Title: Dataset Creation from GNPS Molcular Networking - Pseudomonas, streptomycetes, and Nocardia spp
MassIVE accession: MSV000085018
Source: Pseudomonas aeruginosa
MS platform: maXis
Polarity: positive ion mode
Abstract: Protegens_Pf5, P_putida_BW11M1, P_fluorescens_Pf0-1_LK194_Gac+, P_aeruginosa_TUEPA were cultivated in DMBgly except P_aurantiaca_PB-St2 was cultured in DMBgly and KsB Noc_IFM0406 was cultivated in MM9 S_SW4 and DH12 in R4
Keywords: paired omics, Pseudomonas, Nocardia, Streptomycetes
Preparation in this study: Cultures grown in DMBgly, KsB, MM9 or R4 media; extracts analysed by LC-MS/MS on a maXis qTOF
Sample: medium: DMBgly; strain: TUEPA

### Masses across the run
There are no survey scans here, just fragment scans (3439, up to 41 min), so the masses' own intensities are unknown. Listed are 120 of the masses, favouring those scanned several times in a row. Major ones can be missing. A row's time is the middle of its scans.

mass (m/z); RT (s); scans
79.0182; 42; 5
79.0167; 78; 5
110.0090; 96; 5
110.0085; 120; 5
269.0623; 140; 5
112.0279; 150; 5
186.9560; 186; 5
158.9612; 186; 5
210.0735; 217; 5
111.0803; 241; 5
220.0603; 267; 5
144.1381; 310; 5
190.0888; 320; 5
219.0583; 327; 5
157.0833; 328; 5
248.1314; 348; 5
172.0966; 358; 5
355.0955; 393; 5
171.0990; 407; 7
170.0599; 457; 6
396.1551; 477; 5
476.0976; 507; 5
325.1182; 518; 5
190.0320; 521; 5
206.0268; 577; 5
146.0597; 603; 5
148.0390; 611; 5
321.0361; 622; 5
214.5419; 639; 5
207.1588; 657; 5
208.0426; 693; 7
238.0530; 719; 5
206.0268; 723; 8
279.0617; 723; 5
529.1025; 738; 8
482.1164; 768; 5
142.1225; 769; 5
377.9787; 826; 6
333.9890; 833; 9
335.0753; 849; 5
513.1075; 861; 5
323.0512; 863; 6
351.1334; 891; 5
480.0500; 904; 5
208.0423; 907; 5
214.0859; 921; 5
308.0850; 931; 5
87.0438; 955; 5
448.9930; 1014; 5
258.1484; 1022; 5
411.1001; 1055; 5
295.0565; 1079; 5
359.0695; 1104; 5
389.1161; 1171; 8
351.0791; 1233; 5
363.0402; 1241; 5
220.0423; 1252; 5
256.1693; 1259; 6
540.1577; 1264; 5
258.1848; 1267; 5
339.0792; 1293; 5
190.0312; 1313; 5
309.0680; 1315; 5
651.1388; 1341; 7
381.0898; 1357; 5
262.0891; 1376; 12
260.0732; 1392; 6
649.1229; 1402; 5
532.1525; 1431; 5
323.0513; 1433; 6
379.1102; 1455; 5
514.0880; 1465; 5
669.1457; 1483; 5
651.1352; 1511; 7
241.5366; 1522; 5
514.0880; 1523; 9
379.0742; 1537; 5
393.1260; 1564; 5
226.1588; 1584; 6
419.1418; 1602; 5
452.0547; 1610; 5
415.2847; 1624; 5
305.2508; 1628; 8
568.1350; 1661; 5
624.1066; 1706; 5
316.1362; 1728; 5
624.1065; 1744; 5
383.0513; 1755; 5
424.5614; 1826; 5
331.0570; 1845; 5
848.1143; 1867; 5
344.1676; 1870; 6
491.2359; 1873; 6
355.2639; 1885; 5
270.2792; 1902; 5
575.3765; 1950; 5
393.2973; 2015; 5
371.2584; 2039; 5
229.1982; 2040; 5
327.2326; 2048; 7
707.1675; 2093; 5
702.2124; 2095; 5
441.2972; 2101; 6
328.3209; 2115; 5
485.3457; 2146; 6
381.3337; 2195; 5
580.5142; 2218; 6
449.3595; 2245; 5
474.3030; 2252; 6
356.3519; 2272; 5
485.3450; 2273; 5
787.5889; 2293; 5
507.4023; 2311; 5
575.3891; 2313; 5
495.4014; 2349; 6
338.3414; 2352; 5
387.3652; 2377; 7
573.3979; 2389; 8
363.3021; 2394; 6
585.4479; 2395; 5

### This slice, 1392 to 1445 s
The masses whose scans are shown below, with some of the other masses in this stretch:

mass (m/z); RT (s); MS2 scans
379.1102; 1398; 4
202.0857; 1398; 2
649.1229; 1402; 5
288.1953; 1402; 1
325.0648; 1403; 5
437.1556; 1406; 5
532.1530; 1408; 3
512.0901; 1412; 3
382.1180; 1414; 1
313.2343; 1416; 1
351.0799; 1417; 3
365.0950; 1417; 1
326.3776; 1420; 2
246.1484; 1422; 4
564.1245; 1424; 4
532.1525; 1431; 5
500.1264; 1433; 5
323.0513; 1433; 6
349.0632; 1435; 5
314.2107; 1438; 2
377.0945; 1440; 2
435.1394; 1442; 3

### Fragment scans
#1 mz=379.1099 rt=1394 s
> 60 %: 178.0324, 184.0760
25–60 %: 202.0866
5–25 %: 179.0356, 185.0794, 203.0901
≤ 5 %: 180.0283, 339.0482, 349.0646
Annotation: Ranked ion formulas (unconfirmed): C13H23N4O5S2+ 0.18. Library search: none.

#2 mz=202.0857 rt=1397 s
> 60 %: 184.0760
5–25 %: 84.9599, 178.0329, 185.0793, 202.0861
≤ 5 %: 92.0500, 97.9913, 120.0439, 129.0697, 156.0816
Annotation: Precursor loses H2O to 184.0760. Ranked ion formulas (unconfirmed): C12H12NO2+ 0.93. If right, neutral C12H11NO2, [M+H]+. Assuming C12H12NO2+: fragments: 184.0760 C12H10NO+, 156.0816 C11H10N+. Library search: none.

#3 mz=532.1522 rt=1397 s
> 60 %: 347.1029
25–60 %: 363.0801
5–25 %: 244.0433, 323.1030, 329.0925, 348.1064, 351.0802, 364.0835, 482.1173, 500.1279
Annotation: Likely formula C28H25N3O6S ([M+H]+, ion C28H26N3O6S+). This scan alone may not settle the call. Estimated probability 0.72.
Assigned peaks:
  500.1279 = C27H22N3O5S+
  482.1173 = C27H20N3O4S+
  363.0801 = C20H15N2O3S+
  347.1029 = C20H15N2O4+
  329.0925 = C20H13N2O3+
  323.1030 = C18H15N2O4+
  244.0433 = C13H10NO2S+

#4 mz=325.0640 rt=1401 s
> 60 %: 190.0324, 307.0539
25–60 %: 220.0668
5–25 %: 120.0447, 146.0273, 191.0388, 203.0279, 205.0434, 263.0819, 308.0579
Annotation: Likely formula C17H12N2O3S ([M+H]+, ion C17H13N2O3S+). Estimated probability 0.71.
Structure candidates for C17H12N2O3S [M+H]+, most likely first:
  O=C(O)c1ccccc1N=Cc1csc(-c2ccccc2O)n1 (in silico) 0.12
  none of these 0.88
Assigned peaks:
  307.0539 = C17H11N2O2S+
  263.0819 = C16H11N2O2+
  205.0434 = C10H9N2OS+
  203.0279 = C10H7N2OS+
  120.0447 = C7H6NO+

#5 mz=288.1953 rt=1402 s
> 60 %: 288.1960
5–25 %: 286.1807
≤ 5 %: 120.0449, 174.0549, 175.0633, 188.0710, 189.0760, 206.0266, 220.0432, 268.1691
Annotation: Ion formula C18H26NO2+; adduct and structure open.

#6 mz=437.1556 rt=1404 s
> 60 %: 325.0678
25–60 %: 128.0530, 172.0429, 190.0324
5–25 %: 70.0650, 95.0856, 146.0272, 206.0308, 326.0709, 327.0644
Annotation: Likely formula C21H28N2O4S2 ([M+H]+, ion C21H29N2O4S2+). Estimated probability 0.96.
Assigned peaks:
  325.0678 = C14H17N2O3S2+
  206.0308 = C7H12NO2S2+
  172.0429 = C7H10NO2S+
  146.0272 = C5H8NO2S+
  128.0530 = C6H10NS+
  95.0856 = C7H11+
  70.0650 = C4H8N+

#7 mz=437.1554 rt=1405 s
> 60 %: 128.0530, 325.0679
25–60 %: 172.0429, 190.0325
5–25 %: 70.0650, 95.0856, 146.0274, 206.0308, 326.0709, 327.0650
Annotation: Likely formula C21H28N2O4S2 ([M+H]+, ion C21H29N2O4S2+). Estimated probability 0.96.
Assigned peaks:
  325.0679 = C14H17N2O3S2+
  206.0308 = C7H12NO2S2+
  172.0429 = C7H10NO2S+
  146.0274 = C5H8NO2S+
  128.0530 = C6H10NS+
  95.0856 = C7H11+
  70.0650 = C4H8N+

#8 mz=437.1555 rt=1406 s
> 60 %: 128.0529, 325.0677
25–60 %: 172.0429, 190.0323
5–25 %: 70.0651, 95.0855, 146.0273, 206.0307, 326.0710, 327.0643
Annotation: Likely formula C21H28N2O4S2 ([M+H]+, ion C21H29N2O4S2+). Estimated probability 0.96.
Assigned peaks:
  325.0677 = C14H17N2O3S2+
  206.0307 = C7H12NO2S2+
  172.0429 = C7H10NO2S+
  146.0273 = C5H8NO2S+
  128.0529 = C6H10NS+
  95.0855 = C7H11+
  70.0651 = C4H8N+

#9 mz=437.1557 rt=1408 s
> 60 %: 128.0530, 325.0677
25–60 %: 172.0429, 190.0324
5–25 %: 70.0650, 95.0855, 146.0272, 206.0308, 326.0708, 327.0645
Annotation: Likely formula C21H28N2O4S2 ([M+H]+, ion C21H29N2O4S2+). Estimated probability 0.96. Likely class: Carboxylic acids and derivatives.
Assigned peaks:
  325.0677 = C14H17N2O3S2+
  206.0308 = C7H12NO2S2+
  172.0429 = C7H10NO2S+
  146.0272 = C5H8NO2S+
  128.0530 = C6H10NS+
  95.0855 = C7H11+
  70.0650 = C4H8N+

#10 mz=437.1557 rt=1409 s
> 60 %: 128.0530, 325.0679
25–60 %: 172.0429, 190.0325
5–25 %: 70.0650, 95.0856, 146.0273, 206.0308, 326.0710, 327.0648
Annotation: Likely formula C21H28N2O4S2 ([M+H]+, ion C21H29N2O4S2+). Estimated probability 0.96. Likely class: Carboxylic acids and derivatives.
Assigned peaks:
  325.0679 = C14H17N2O3S2+
  206.0308 = C7H12NO2S2+
  172.0429 = C7H10NO2S+
  146.0273 = C5H8NO2S+
  128.0530 = C6H10NS+
  95.0856 = C7H11+
  70.0650 = C4H8N+

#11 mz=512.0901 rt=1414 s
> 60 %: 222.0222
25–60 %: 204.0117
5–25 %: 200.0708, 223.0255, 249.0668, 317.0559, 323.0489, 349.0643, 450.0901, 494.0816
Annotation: Reads as metal adduct ion. Estimated probability 0.50.

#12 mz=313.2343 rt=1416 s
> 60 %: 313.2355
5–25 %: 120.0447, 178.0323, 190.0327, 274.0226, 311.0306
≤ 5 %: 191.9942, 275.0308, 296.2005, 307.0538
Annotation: Ion formula C16H34NaO4+; adduct and structure open. Another ion of the same compound would help confirm this.

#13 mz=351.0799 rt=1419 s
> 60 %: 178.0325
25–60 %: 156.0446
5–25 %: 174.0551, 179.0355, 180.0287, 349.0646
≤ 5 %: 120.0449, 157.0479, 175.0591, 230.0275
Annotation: Ranked ion formulas (unconfirmed): C13H16N2NaO8+ 0.18. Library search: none.

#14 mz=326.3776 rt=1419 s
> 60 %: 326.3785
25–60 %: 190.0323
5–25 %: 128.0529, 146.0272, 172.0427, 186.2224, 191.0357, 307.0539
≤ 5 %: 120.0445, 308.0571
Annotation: Best ion formula, uncertain: C22H48N+.

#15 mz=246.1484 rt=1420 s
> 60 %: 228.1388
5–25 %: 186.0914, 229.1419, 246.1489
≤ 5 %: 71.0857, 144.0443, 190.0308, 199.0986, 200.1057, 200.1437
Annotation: Likely formula C15H19NO2 ([M+H]+, ion C15H20NO2+). Estimated probability 0.89.
Assigned peaks:
  246.1489 = precursor
  228.1388 = C15H18NO+
  186.0914 = C12H12NO+

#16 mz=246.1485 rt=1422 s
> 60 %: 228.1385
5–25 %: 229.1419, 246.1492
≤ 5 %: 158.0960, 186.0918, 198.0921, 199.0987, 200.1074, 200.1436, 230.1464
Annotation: Likely formula C15H19NO2 ([M+H]+, ion C15H20NO2+). Estimated probability 0.89.
Assigned peaks:
  246.1492 = precursor
  228.1385 = C15H18NO+
  186.0918 = C12H12NO+

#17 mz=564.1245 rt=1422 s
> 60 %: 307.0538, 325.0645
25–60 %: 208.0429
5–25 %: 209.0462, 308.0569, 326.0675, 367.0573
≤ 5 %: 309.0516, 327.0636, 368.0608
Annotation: Ranked ion formulas (unconfirmed): C28H26N3O6S2+ 0.16. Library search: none.

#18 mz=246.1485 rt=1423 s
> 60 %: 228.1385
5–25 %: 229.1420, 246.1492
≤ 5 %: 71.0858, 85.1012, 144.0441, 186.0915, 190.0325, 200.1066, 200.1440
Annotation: Likely formula C15H19NO2 ([M+H]+, ion C15H20NO2+). Estimated probability 0.89.
Assigned peaks:
  246.1492 = precursor
  228.1385 = C15H18NO+

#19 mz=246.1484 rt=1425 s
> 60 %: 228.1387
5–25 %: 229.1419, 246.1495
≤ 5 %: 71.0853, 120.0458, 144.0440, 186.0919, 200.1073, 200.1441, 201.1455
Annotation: Likely formula C15H19NO2 ([M+H]+, ion C15H20NO2+). Estimated probability 0.89.
Assigned peaks:
  246.1495 = precursor
  228.1387 = C15H18NO+

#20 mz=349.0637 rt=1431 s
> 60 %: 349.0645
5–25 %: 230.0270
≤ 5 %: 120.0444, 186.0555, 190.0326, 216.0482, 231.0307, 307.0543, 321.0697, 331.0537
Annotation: Likely formula C19H12N2O3S ([M+H]+, ion C19H13N2O3S+). Estimated probability 0.97.
Assigned peaks:
  349.0645 = precursor
  331.0537 = C19H11N2O2S+
  321.0697 = C18H13N2O2S+
  307.0543 = C17H11N2O2S+
  230.0270 = C12H8NO2S+
  186.0555 = C11H8NO2+
  120.0444 = C7H6NO+

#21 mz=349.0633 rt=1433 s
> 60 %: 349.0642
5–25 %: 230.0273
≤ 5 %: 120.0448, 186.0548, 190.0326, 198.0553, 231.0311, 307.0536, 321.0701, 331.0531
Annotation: Likely formula C19H12N2O3S ([M+H]+, ion C19H13N2O3S+). Estimated probability 0.97.
Assigned peaks:
  349.0642 = precursor
  331.0531 = C19H11N2O2S+
  321.0701 = C18H13N2O2S+
  307.0536 = C17H11N2O2S+
  230.0273 = C12H8NO2S+
  198.0553 = C12H8NO2+
  186.0548 = C11H8NO2+
  120.0448 = C7H6NO+

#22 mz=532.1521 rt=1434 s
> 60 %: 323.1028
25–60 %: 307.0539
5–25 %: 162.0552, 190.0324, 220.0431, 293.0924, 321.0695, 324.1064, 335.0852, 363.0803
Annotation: Likely formula C28H25N3O6S ([M+H]+, ion C28H26N3O6S+). Estimated probability 0.81.
Assigned peaks:
  363.0803 = C20H15N2O3S+
  323.1028 = C18H15N2O4+
  293.0924 = C17H13N2O3+
  220.0431 = C11H10NO2S+
  162.0552 = C9H8NO2+

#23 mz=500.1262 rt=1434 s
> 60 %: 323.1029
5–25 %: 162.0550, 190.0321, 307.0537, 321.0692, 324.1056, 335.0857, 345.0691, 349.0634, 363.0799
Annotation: Likely formula C27H21N3O5S ([M+H]+, ion C27H22N3O5S+). Estimated probability 0.82.
Assigned peaks:
  363.0799 = C20H15N2O3S+
  349.0634 = C19H13N2O3S+
  345.0691 = C20H13N2O2S+
  335.0857 = C19H15N2O2S+
  323.1029 = C18H15N2O4+
  162.0550 = C9H8NO2+

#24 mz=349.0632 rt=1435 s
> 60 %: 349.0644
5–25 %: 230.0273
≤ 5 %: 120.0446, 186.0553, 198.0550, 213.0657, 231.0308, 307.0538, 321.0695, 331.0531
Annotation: Likely formula C19H12N2O3S ([M+H]+, ion C19H13N2O3S+). Estimated probability 0.97.
Assigned peaks:
  349.0644 = precursor
  331.0531 = C19H11N2O2S+
  321.0695 = C18H13N2O2S+
  307.0538 = C17H11N2O2S+
  230.0273 = C12H8NO2S+
  213.0657 = C12H9N2O2+
  198.0550 = C12H8NO2+
  186.0553 = C11H8NO2+
  120.0446 = C7H6NO+

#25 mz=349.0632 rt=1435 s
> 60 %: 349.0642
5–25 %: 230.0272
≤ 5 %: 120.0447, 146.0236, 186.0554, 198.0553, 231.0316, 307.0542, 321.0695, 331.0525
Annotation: Likely formula C19H12N2O3S ([M+H]+, ion C19H13N2O3S+). Estimated probability 0.97.
Assigned peaks:
  349.0642 = precursor
  321.0695 = C18H13N2O2S+
  307.0542 = C17H11N2O2S+
  230.0272 = C12H8NO2S+
  198.0553 = C12H8NO2+
  186.0554 = C11H8NO2+
  120.0447 = C7H6NO+

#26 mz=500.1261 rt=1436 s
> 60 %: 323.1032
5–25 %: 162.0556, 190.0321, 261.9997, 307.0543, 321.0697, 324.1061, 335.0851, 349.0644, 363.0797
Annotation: Likely formula C27H21N3O5S ([M+H]+, ion C27H22N3O5S+). Estimated probability 0.81.
Assigned peaks:
  363.0797 = C20H15N2O3S+
  349.0644 = C19H13N2O3S+
  335.0851 = C19H15N2O2S+
  323.1032 = C18H15N2O4+
  162.0556 = C9H8NO2+

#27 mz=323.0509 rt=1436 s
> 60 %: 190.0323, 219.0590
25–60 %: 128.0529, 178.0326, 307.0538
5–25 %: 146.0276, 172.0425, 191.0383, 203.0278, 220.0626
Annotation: [M+H]+ of C14H14N2O3S2; a weak lead is CN1C(C(=O)O)CSC1c1csc(-c2ccccc2O)n1 or something close to it. Estimated probability 0.51.
Structure candidates for C14H14N2O3S2 [M+H]+, most likely first:
  CN1C(C(=O)O)CSC1c1csc(-c2ccccc2O)n1 0.26
  none of these 0.74
Assigned peaks:
  219.0590 = C11H11N2OS+
  203.0278 = C10H7N2OS+
  178.0326 = C9H8NOS+
  172.0425 = C7H10NO2S+
  146.0276 = C5H8NO2S+
  128.0529 = C6H10NS+

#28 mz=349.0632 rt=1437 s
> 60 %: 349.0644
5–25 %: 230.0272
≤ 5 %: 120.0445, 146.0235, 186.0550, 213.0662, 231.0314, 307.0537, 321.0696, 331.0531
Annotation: Likely formula C19H12N2O3S ([M+H]+, ion C19H13N2O3S+). Estimated probability 0.97.
Assigned peaks:
  349.0644 = precursor
  331.0531 = C19H11N2O2S+
  321.0696 = C18H13N2O2S+
  307.0537 = C17H11N2O2S+
  230.0272 = C12H8NO2S+
  213.0662 = C12H9N2O2+
  186.0550 = C11H8NO2+
  120.0445 = C7H6NO+

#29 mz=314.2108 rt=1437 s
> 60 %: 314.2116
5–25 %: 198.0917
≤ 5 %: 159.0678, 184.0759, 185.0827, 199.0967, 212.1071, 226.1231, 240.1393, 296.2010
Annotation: Ion C20H28NO2+; neutral C20H27NO2, RDBE 8; structure open.
Assigned peaks:
  314.2116 = precursor
  296.2010 = C20H26NO+
  240.1393 = C16H18NO+
  226.1231 = C15H16NO+
  212.1071 = C14H14NO+
  198.0917 = C13H12NO+
  185.0827 = C12H11NO+•
  184.0759 = C12H10NO+
  159.0678 = C10H9NO+•

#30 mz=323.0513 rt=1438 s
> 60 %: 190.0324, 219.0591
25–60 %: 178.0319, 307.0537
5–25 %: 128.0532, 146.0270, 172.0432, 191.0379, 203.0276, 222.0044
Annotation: [M+H]+ of C14H14N2O3S2; a weak lead is CN1C(C(=O)O)CSC1c1csc(-c2ccccc2O)n1 or something close to it. Estimated probability 0.51.
Structure candidates for C14H14N2O3S2 [M+H]+, most likely first:
  CN1C(C(=O)O)CSC1c1csc(-c2ccccc2O)n1 0.26
  none of these 0.74
Assigned peaks:
  222.0044 = C10H8NOS2+
  219.0591 = C11H11N2OS+
  203.0276 = C10H7N2OS+
  178.0319 = C9H8NOS+
  172.0432 = C7H10NO2S+
  146.0270 = C5H8NO2S+
  128.0532 = C6H10NS+

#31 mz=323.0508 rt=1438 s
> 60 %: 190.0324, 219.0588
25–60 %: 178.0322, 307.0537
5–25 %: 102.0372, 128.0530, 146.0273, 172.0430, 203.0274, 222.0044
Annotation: [M+H]+ of C14H14N2O3S2; a weak lead is CN1C(C(=O)O)CSC1c1csc(-c2ccccc2O)n1 or something close to it. Estimated probability 0.51.
Structure candidates for C14H14N2O3S2 [M+H]+, most likely first:
  CN1C(C(=O)O)CSC1c1csc(-c2ccccc2O)n1 0.27
  none of these 0.73
Assigned peaks:
  222.0044 = C10H8NOS2+
  219.0588 = C11H11N2OS+
  203.0274 = C10H7N2OS+
  178.0322 = C9H8NOS+
  172.0430 = C7H10NO2S+
  146.0273 = C5H8NO2S+
  128.0530 = C6H10NS+
  102.0372 = C4H8NS+

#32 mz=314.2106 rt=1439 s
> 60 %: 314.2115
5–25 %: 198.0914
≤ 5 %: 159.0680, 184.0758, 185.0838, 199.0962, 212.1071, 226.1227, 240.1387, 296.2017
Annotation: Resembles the [M+H]+ spectrum of a known compound (CCCCCC=CCc1c(C)c(O)c2ccccc2[n+]1[O-], m/z 286.1802); the precursor differs by +C2H4. 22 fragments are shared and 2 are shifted. Formula C20H27NO2, [M+H]+. The link is tentative.
Assigned peaks:
  314.2115 = precursor
  296.2017 = C20H26NO+
  240.1387 = C16H18NO+
  226.1227 = C15H16NO+
  212.1071 = C14H14NO+
  198.0914 = C13H12NO+
  185.0838 = C12H11NO+•
  184.0758 = C12H10NO+
  159.0680 = C10H9NO+•

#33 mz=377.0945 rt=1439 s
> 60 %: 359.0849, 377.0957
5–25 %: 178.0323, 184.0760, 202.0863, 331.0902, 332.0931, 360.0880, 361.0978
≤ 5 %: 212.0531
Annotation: Precursor loses H2O to 359.0849, CH2O2 to 331.0902. Ranked ion formulas (unconfirmed): C15H18N2NaO8+ 0.37. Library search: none.

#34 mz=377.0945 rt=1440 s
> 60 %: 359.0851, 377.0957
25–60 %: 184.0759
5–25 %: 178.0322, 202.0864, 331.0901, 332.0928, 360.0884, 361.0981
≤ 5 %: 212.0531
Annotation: Ion C15H18N2NaO8+; neutral C15H18N2O8, RDBE 8; structure open.
Assigned peaks:
  377.0957 = precursor
  359.0851 = C15H16N2NaO7+
  331.0901 = C14H16N2NaO6+
  212.0531 = C7H11NNaO5+
  202.0864 = C12H12NO2+
  184.0759 = C12H10NO+
  178.0322 = C3H9NNaO6+

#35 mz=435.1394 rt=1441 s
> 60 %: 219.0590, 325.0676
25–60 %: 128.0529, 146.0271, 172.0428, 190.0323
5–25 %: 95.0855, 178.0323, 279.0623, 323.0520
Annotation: Low-mass fragments fit 95.0855 C7H11+. Ranked ion formulas (unconfirmed): C21H27N2O4S2+ 0.24. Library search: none.

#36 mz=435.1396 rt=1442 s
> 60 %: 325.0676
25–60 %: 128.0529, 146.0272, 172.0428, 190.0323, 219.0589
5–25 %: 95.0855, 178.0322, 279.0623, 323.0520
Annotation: Low-mass fragments fit 95.0855 C7H11+. Ranked ion formulas (unconfirmed): C21H27N2O4S2+ 0.43. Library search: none.

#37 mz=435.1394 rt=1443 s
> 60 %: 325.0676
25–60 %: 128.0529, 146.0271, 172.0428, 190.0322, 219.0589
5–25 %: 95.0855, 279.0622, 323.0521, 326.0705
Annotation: Low-mass fragments fit 95.0855 C7H11+. Ranked ion formulas (unconfirmed): C21H27N2O4S2+ 0.18. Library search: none.

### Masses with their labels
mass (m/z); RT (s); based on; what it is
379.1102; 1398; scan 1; no label
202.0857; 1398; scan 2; no label
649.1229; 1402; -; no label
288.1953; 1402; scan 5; probably C18H26NO2+
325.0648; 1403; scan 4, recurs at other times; probably C17H12N2O3S [M+H]+ (perhaps background, or a peak's tail)
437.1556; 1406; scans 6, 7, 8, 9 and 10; probably C21H28N2O4S2 [M+H]+
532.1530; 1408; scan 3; probably C28H25N3O6S [M+H]+
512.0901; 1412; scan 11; probably a metal adduct ion
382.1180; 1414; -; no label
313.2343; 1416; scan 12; probably C16H34NaO4+
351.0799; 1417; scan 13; no label
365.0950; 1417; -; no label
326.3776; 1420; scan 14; tentatively C22H48N+
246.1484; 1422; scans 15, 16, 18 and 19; probably C15H19NO2 [M+H]+
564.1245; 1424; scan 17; no label
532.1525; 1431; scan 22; probably C28H25N3O6S [M+H]+
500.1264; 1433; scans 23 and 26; probably C27H21N3O5S [M+H]+
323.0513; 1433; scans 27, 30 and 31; tentatively CN1C(C(=O)O)CSC1c1csc(-c2ccccc2O)n1 or an isomer, C14H14N2O3S2 [M+H]+
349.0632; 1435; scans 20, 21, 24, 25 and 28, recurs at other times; probably C19H12N2O3S [M+H]+ (perhaps background, or a peak's tail)
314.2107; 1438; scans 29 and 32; probably C20H27NO2 [M+H]+
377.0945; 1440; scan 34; C15H18N2NaO8+
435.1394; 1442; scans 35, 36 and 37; no label